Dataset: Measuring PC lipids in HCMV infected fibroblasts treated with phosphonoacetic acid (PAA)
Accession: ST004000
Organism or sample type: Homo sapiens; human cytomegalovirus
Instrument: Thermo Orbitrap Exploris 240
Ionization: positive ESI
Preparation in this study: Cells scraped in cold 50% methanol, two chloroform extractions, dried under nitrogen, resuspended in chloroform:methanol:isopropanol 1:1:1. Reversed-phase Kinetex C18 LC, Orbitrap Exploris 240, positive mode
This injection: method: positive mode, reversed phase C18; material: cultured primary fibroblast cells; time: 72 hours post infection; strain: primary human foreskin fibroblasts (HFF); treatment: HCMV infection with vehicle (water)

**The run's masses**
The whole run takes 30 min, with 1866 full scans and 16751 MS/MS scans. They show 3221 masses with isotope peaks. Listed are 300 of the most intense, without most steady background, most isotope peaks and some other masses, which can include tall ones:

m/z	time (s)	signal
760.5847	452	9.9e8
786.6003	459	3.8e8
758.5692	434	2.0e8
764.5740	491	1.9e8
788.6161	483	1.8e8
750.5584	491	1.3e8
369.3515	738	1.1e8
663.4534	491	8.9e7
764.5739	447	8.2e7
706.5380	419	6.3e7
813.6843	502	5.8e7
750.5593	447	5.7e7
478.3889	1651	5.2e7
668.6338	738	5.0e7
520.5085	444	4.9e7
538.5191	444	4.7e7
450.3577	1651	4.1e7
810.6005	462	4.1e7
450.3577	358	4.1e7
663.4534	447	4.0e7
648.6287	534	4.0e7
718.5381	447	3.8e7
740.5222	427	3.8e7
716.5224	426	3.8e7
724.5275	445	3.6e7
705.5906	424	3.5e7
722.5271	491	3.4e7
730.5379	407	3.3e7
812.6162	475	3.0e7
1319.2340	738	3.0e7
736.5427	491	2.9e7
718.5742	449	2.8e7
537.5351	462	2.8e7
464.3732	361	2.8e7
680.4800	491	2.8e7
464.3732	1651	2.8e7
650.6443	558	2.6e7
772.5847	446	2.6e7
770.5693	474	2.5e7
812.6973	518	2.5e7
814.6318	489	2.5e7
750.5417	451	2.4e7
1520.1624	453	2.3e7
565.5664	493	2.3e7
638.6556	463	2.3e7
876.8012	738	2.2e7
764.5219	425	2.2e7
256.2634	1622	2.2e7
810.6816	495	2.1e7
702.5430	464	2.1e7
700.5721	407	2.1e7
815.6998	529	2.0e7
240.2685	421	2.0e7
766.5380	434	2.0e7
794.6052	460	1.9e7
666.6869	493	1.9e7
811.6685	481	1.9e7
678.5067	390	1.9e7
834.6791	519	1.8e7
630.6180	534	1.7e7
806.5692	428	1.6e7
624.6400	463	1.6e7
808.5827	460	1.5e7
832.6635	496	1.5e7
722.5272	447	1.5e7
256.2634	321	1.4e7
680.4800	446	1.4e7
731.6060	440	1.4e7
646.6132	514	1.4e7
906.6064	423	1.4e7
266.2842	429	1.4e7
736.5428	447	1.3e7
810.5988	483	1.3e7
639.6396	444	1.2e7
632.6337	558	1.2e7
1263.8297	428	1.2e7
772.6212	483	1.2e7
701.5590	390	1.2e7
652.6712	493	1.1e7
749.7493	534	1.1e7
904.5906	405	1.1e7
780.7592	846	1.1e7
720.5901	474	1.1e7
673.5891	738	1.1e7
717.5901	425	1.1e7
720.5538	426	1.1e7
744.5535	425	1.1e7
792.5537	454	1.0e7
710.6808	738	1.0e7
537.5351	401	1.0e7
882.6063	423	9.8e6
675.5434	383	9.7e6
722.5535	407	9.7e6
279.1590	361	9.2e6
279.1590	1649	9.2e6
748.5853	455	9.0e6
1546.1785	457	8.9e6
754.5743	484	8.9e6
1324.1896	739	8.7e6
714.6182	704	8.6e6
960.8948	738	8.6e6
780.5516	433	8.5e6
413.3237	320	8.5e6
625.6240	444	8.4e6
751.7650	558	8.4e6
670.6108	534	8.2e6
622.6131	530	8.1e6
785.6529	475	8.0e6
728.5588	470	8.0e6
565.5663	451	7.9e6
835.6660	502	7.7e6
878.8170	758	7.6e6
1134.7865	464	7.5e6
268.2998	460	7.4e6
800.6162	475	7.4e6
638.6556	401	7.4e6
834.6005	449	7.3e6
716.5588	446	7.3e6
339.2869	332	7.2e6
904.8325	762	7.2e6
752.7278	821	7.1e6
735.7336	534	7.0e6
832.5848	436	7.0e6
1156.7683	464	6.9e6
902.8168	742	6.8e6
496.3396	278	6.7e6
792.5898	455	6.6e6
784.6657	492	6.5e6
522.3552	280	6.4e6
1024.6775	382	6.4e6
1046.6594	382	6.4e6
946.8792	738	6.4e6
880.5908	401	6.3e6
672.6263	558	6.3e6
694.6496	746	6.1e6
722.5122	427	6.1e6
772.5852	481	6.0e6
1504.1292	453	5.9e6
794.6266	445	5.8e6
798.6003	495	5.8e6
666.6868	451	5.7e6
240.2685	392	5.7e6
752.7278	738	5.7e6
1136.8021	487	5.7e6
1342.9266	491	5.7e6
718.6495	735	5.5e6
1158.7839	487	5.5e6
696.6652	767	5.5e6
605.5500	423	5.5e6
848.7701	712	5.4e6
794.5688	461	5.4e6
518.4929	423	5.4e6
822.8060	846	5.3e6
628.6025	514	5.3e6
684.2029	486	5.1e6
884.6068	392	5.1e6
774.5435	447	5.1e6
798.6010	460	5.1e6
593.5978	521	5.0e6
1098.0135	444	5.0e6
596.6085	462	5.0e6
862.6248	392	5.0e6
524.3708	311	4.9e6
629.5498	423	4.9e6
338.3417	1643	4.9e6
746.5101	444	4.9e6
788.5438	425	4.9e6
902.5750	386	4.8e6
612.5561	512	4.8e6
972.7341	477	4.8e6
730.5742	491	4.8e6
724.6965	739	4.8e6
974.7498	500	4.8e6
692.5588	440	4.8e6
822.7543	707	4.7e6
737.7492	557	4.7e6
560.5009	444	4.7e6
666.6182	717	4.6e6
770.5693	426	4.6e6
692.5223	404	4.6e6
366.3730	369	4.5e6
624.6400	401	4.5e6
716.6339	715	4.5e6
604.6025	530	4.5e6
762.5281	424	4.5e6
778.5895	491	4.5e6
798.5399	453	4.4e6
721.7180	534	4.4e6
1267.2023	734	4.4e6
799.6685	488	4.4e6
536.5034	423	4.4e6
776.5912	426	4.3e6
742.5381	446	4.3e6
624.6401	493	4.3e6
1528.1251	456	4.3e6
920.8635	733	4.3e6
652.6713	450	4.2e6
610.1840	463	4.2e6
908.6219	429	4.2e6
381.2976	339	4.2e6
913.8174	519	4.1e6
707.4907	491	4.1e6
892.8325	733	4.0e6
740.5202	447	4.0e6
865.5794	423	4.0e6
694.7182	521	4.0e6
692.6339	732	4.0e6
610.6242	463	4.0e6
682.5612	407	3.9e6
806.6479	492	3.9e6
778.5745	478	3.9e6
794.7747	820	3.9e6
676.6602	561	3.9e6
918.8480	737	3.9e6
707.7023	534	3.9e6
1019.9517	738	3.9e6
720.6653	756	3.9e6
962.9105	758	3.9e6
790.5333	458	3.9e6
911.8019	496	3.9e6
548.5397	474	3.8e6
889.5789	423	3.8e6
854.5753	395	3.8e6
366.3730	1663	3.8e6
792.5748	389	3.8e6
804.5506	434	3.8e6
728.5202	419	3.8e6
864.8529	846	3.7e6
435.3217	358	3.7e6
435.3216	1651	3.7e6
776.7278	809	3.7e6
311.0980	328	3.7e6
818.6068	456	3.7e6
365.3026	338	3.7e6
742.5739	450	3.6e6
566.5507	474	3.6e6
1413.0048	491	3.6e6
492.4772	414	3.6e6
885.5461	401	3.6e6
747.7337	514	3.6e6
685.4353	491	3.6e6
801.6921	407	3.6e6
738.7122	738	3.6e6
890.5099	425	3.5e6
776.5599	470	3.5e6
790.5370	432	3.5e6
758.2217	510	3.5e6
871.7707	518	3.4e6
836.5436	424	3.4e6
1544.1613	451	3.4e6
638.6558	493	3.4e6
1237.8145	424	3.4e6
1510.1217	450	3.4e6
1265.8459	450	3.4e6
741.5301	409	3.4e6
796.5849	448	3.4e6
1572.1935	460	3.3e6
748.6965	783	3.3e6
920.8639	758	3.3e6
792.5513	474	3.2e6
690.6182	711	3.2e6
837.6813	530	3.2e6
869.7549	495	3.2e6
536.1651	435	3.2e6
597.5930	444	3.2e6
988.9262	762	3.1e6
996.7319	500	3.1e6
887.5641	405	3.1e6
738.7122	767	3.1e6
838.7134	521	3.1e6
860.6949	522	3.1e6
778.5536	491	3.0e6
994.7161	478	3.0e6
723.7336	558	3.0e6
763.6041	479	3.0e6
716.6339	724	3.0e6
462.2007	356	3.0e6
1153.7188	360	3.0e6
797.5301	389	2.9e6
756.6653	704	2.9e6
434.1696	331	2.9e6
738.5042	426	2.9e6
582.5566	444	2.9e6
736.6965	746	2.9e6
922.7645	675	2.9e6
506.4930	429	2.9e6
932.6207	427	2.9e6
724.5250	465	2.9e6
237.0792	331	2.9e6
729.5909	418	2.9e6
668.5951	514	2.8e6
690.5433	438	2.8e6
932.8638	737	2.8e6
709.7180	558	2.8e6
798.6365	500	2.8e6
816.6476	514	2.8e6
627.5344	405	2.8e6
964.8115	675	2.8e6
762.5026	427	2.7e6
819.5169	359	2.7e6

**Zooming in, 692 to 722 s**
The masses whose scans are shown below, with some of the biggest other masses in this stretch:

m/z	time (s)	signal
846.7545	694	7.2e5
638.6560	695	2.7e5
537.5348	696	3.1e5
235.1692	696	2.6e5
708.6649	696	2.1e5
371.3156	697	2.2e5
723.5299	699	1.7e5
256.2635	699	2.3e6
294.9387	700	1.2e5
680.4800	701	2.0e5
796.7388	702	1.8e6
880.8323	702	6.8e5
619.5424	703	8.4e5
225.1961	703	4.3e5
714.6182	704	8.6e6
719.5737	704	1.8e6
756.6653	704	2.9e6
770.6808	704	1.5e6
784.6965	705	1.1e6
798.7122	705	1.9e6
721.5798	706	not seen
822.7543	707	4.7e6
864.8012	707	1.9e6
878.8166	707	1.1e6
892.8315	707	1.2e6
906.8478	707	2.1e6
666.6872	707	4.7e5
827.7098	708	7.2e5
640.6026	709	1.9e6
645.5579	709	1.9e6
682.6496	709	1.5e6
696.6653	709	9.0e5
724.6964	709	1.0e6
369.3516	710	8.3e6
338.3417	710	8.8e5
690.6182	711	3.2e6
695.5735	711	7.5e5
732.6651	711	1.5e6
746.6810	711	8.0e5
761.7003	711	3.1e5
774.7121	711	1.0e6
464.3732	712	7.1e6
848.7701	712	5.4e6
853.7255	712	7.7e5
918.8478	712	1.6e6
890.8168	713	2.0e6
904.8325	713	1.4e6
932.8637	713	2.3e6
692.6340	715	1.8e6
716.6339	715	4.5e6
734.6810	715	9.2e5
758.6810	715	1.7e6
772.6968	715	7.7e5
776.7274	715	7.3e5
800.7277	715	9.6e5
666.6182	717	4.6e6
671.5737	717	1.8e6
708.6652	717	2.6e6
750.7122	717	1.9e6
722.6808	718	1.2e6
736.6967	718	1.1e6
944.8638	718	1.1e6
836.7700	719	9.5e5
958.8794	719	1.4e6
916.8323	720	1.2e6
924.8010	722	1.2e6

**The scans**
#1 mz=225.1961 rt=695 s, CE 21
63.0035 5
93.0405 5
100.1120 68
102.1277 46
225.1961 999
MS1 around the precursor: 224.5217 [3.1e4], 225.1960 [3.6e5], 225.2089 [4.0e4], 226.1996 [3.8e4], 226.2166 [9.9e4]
C13H25N2O+; most likely C13H24N2O as [M+H]+. No structure assigned. Estimated probability 0.78.
Ranked candidates for C13H24N2O [M+H]+:
  Dicyclohexylurea, O=C(NC1CCCCC1)NC1CCCCC1 0.36
  other 0.64
Annotated peaks:
  100.1120 C6H14N+
  102.1277 C6H16N+
  225.1961 C13H25N2O+ precursor

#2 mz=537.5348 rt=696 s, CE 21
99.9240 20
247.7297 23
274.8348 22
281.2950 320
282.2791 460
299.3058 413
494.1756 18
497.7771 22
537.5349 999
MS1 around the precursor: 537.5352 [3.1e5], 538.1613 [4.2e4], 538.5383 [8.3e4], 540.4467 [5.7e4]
Likely N-[2-(hexadecanoylamino)ethyl]hexadecanamide, CCCCCCCCCCCCCCCC(=O)NCCNC(=O)CCCCCCCCCCCCCCC or a close isomer (C34H68N2O2, [M+H]+). Estimated probability 0.72.
Annotated peaks:
  281.2950 C18H37N2+
  282.2791 C18H36NO+
  299.3058 C18H39N2O+
  537.5349 C34H69N2O2+ precursor

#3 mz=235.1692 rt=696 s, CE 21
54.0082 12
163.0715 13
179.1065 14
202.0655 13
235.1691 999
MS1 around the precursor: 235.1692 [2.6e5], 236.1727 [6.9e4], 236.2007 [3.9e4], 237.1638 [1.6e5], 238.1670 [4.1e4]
Tentative composition C15H23O2+.

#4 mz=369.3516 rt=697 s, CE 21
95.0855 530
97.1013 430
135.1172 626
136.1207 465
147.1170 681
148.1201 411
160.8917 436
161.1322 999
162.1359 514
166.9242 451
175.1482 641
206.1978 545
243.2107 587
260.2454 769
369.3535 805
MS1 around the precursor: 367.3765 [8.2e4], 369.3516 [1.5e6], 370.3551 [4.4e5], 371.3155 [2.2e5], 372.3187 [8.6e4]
Tentative composition C27H45+. Estimated probability 0.80.
Annotated peaks:
  95.0855 C7H11+
  97.1013 C7H13+
  135.1172 C10H15+
  147.1170 C11H15+
  161.1322 C12H17+
  175.1482 C13H19+
  243.2107 C18H27+
  369.3535 C27H45+ precursor

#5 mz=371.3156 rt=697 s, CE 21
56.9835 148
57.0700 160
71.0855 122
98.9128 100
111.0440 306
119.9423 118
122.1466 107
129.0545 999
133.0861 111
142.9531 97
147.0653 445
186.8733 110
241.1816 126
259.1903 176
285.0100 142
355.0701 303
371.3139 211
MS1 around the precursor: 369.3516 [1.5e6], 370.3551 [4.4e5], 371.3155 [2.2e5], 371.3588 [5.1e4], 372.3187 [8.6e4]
[M+H]+ of C22H42O4, probably Di(2-ethylhexyl) adipate, CCCCC(CC)COC(=O)CCCCC(=O)OCC(CC)CCCC. Estimated probability 0.87.
Ranked candidates for C22H42O4 [M+H]+:
  Di(2-ethylhexyl) adipate, CCCCC(CC)COC(=O)CCCCC(=O)OCC(CC)CCCC 0.87
  Dioctyl adipate, CCCCCCCCOC(=O)CCCCC(=O)OCCCCCCCC 0.03
  other 0.10
Annotated peaks:
  57.0700 C4H9+ from *CCCC
  71.0855 C5H11+
  111.0440 C6H7O2+
  129.0545 C6H9O3+
  147.0653 C6H11O4+
  259.1903 C14H27O4+ from *OC(=O)CCCCC(=O)OCC(CC)CCCC
  371.3139 C22H43O4+ precursor

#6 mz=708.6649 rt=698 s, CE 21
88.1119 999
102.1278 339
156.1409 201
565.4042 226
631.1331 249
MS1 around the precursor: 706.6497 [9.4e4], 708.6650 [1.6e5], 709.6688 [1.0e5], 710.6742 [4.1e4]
Tentative composition C48H86NO2+. Estimated probability 0.52.

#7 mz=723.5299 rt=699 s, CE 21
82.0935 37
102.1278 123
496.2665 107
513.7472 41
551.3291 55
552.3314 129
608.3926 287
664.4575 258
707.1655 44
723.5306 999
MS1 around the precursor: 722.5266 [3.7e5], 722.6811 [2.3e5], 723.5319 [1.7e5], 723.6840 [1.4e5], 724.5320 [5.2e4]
Precursor loses C3H9N to 664.4575. No formula scored well. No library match.

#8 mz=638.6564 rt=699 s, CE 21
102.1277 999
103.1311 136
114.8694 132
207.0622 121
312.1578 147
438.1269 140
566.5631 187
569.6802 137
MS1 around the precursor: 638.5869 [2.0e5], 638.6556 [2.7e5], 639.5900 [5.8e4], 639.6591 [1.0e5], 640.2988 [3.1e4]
Ranked ion formulas (unconfirmed): C40H84N3O2+ 0.11. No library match.

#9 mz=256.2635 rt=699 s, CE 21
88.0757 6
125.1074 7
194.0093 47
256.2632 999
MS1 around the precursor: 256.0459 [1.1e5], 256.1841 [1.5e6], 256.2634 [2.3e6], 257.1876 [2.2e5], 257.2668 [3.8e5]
The ion is C16H34NO+. May be an in-source fragment.

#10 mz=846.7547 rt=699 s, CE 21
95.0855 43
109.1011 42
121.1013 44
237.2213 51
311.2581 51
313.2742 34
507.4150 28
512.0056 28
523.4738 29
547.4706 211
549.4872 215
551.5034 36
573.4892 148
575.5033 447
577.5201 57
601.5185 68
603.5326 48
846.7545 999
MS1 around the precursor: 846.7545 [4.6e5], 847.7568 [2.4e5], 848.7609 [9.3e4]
[M+NH4]+ of TG 50:3, C53H96O6 (rule-based lipid annotation). Only the total of carbons and double bonds is known.
Annotated peaks:
  95.0855 C7H11+
  109.1011 C8H13+
  121.1013 C9H13+
  237.2213 C16H29O+
  311.2581 C19H35O3+
  313.2742 C19H37O3+
  547.4706 C35H63O4+
  549.4872 C35H65O4+
  551.5034 C35H67O4+
  573.4892 C37H65O4+
  575.5033 C37H67O4+
  577.5201 C37H69O4+
  601.5185 C39H69O4+
  846.7545 C53H100NO6+ precursor

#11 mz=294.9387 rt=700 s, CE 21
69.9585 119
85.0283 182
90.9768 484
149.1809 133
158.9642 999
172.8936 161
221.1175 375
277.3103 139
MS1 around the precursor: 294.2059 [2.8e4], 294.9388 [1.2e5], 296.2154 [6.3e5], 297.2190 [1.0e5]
Likely salt cluster ion. Estimated probability 0.80.

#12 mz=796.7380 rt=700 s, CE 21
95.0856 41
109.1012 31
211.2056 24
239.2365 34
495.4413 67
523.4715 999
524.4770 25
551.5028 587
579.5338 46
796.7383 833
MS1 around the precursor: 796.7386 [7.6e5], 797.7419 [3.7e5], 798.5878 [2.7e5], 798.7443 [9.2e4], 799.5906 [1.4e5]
Lipid: TG 46:0 (C49H94O6, [M+NH4]+).
Annotated peaks:
  95.0856 C7H11+
  495.4413 C31H59O4+
  523.4715 C33H63O4+
  551.5028 C35H67O4+
  579.5338 C37H71O4+
  796.7383 C49H98NO6+ precursor

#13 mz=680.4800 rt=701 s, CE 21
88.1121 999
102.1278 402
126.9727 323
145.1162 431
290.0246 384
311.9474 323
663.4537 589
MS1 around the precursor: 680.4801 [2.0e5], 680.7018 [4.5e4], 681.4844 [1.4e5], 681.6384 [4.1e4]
Tentative composition C42H67NO4P+. This ion alone may not settle the call. Estimated probability 0.88.
Annotated peaks:
  663.4537 C42H64O4P+ loss of NH3

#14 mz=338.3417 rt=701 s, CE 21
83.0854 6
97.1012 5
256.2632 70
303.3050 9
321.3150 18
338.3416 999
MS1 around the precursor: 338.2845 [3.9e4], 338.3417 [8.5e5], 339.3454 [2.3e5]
C22H44NO+; most likely C22H43NO as [M+H]+. No structure assigned. Estimated probability 0.75.
Ranked candidates for C22H43NO [M+H]+:
  N-cyclohexylhexadecanamide, CCCCCCCCCCCCCCCC(=O)NC1CCCCC1 0.11
  other 0.89
Annotated peaks:
  83.0854 C6H11+
  97.1012 C7H13+
  256.2632 C16H34NO+ loss of C6H10
  303.3050 C22H39+ loss of H2O + NH3
  321.3150 C22H41O+ loss of NH3
  338.3416 C22H44NO+ precursor

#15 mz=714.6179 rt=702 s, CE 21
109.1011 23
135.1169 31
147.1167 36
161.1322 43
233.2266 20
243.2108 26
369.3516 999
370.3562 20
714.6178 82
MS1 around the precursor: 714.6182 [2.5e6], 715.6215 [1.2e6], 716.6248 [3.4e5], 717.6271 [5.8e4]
Level 3: CE 22:6 | C49H76O2 | [M+NH4]+. The chain is known only by its carbons and double bonds.
Annotated peaks:
  161.1322 C12H17+
  369.3516 C27H45+
  714.6178 C49H80NO2+ precursor

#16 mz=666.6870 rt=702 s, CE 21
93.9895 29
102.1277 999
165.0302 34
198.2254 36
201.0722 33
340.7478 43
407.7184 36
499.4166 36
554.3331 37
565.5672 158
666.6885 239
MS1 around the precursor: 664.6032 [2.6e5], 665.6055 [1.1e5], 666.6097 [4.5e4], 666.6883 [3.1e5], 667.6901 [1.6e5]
Ranked ion formulas (unconfirmed): C42H88N3O2+ 0.18. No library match.

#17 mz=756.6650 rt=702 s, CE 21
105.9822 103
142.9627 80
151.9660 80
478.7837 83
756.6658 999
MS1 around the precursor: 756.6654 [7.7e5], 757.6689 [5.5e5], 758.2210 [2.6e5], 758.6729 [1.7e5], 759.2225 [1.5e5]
Likely siloxane background ion. This scan alone may not settle the call. Estimated probability 0.93.

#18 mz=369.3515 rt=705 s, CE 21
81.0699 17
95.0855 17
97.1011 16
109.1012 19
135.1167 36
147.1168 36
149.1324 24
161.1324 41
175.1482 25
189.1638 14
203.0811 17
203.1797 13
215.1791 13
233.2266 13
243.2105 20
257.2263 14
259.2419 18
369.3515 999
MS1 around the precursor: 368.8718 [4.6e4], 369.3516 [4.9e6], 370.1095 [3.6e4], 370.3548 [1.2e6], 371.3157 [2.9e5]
The ion is C27H45+. May be an in-source fragment. Estimated probability 1.00.
Annotated peaks:
  81.0699 C6H9+
  95.0855 C7H11+
  97.1011 C7H13+
  109.1012 C8H13+
  135.1167 C10H15+
  147.1168 C11H15+
  149.1324 C11H17+
  161.1324 C12H17+
  175.1482 C13H19+
  189.1638 C14H21+
  203.1797 C15H23+
  215.1791 C16H23+
  233.2266 C17H29+
  243.2105 C18H27+
  257.2263 C19H29+
  259.2419 C19H31+
  369.3515 C27H45+ precursor

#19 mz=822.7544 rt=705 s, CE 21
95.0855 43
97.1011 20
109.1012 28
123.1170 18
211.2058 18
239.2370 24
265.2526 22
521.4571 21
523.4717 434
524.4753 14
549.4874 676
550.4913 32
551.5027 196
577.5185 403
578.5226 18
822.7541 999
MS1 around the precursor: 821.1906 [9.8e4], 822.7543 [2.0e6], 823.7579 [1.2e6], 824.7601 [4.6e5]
triacylglycerol; TG 48:1; C51H96O6; [M+NH4]+.
Annotated peaks:
  95.0855 C7H11+
  109.1012 C8H13+
  523.4717 C33H63O4+
  549.4874 C35H65O4+
  551.5027 C35H67O4+
  577.5185 C37H69O4+
  822.7541 C51H100NO6+ precursor

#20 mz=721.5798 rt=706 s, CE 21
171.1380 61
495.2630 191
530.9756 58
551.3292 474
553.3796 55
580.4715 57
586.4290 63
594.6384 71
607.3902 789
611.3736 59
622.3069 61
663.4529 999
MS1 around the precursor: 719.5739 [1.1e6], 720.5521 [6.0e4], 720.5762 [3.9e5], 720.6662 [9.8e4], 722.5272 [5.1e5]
Tentative composition C49H76NaO2+. The selected precursor is its M+2 isotope peak.

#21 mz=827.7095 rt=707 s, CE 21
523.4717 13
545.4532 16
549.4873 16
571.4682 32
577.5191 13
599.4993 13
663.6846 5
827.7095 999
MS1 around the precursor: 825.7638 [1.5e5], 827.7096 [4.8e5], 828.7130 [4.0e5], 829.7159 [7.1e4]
Elutes with scan 19, and the two masses fit one molecule, C51H96O6, as [M+NH4]+ there and [M+Na]+ here. The ion is then C51H96NaO6+.
Annotated peaks:
  523.4717 C33H63O4+
  545.4532 C33H62NaO4+
  549.4873 C35H65O4+
  571.4682 C35H64NaO4+
  577.5191 C37H69O4+
  599.4993 C37H68NaO4+
  827.7095 C51H96NaO6+ precursor

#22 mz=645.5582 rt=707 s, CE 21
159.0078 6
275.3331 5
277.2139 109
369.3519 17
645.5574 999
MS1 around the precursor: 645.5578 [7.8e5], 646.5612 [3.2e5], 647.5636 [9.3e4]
A weak lead: CE 16:1, C43H74O2, [M+Na]+. This ion alone may not settle the call. Estimated probability 0.66.
Annotated peaks:
  277.2139 C16H30NaO2+
  369.3519 C27H45+
  645.5574 C43H74NaO2+ precursor

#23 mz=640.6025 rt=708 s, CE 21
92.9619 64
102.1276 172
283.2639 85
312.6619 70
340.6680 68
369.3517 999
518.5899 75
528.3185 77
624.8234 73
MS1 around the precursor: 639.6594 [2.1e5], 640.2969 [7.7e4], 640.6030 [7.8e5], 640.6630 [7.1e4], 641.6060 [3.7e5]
Elutes with scan 22, and the two masses fit one molecule, C43H74O2, as [M+Na]+ there and [M+NH4]+ here. The ion is then C43H78NO2+.
Annotated peaks:
  283.2639 C18H35O2+
  369.3517 C27H45+

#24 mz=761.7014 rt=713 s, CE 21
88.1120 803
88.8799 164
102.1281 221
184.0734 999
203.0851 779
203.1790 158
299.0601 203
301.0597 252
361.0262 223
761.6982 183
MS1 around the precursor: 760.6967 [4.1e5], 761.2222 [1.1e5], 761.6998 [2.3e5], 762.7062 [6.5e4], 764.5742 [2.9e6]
No formula scored well. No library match.

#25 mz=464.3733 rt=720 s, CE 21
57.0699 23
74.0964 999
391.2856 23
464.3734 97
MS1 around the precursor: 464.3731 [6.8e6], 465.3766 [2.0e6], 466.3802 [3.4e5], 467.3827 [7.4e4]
Tentative composition C28H50NO4+. Estimated probability 0.78.
Annotated peaks:
  74.0964 C4H12N+
  464.3734 C28H50NO4+ precursor

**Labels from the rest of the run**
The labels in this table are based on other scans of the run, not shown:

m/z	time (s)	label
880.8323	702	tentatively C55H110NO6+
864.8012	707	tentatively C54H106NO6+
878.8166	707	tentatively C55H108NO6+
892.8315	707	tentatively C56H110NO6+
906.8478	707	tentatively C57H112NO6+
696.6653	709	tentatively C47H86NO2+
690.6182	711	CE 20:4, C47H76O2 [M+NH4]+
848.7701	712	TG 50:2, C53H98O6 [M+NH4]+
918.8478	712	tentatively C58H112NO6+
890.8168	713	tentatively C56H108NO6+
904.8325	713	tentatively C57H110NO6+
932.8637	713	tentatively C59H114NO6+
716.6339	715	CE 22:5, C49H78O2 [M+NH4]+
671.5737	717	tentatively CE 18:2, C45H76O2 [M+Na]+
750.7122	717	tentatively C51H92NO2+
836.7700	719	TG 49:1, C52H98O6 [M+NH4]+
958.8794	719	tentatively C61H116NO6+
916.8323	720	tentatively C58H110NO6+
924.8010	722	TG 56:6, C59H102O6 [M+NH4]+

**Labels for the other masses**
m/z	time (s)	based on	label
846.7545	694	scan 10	TG 50:3, C53H96O6 [M+NH4]+
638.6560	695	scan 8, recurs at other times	unassigned (perhaps background, or a peak's tail)
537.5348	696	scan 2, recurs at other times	likely N-[2-(hexadecanoylamino)ethyl]hexadecanamide or an isomer, C34H68N2O2 [M+H]+, usually a lab contaminant (perhaps background, or a peak's tail)
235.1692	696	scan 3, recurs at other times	tentatively C15H23O2+ (perhaps background, or a peak's tail)
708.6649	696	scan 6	tentatively C48H86NO2+
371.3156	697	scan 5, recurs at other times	likely Di(2-ethylhexyl) adipate, C22H42O4 [M+H]+, usually a lab contaminant (perhaps background, or a peak's tail)
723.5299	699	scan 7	unassigned
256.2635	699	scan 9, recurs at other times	probably C16H34NO+ (perhaps background, or a peak's tail)
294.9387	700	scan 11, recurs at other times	probably a salt cluster ion (perhaps background, or a peak's tail)
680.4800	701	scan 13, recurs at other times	tentatively C42H67NO4P+ (perhaps background, or a peak's tail)
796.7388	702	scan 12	TG 46:0, C49H94O6 [M+NH4]+
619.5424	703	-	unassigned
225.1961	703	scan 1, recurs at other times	probably C13H24N2O [M+H]+ (perhaps background, or a peak's tail)
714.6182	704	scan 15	CE 22:6, C49H76O2 [M+NH4]+
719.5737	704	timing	probably [M+Na]+ of the molecule that gives 714.6182 (CE 22:6)
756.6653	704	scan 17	probably a siloxane background ion
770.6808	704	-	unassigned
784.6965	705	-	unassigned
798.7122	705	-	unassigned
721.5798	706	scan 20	perhaps an isotope peak of C49H76NaO2+ (not in the survey scan, so doubtful)
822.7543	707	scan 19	TG 48:1, C51H96O6 [M+NH4]+
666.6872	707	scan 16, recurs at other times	unassigned (perhaps background, or a peak's tail)
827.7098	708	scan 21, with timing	probably [M+Na]+ of the molecule that gives 822.7543 (TG 48:1)
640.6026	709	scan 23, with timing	probably [M+NH4]+ of the molecule that gives 645.5579 (tentatively CE 16:1)
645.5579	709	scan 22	tentatively CE 16:1, C43H74O2 [M+Na]+
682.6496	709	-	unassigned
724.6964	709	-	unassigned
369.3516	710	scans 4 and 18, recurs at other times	tentatively C27H45+ (perhaps background, or a peak's tail)
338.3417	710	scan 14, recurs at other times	probably C22H43NO [M+H]+ (perhaps background, or a peak's tail)
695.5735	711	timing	probably [M+Na]+ of the molecule that gives 690.6182 (CE 20:4)
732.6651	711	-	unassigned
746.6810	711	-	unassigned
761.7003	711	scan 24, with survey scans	probably an isotope peak of 760.6964
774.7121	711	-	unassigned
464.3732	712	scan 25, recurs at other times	tentatively C28H50NO4+ (perhaps background, or a peak's tail)
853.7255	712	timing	probably [M+Na]+ of the molecule that gives 848.7701 (TG 50:2)
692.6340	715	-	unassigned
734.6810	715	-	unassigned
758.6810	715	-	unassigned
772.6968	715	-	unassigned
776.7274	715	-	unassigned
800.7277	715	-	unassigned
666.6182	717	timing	probably [M+NH4]+ of the molecule that gives 671.5737 (tentatively CE 18:2)
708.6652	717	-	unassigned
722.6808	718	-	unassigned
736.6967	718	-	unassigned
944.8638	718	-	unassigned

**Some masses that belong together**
- At 704 s, 2 masses probably come from one molecule, CE 22:6 (C49H76O2): 714.6182 [M+NH4]+ and 719.5737 [M+Na]+.
- At 707 s, 2 masses probably come from one molecule, TG 48:1 (C51H96O6): 822.7543 [M+NH4]+ and 827.7098 [M+Na]+.
- At 709 s, 2 masses probably come from one molecule, tentatively CE 16:1 (C43H74O2): 645.5579 [M+Na]+ and 640.6026 [M+NH4]+.
- At 711 s, 2 masses probably come from one molecule, CE 20:4 (C47H76O2): 690.6182 [M+NH4]+ and 695.5735 [M+Na]+.
- At 712 s, 2 masses probably come from one molecule, TG 50:2 (C53H98O6): 848.7701 [M+NH4]+ and 853.7255 [M+Na]+.
- At 717 s, 2 masses probably come from one molecule, tentatively CE 18:2 (C45H76O2): 671.5737 [M+Na]+ and 666.6182 [M+NH4]+.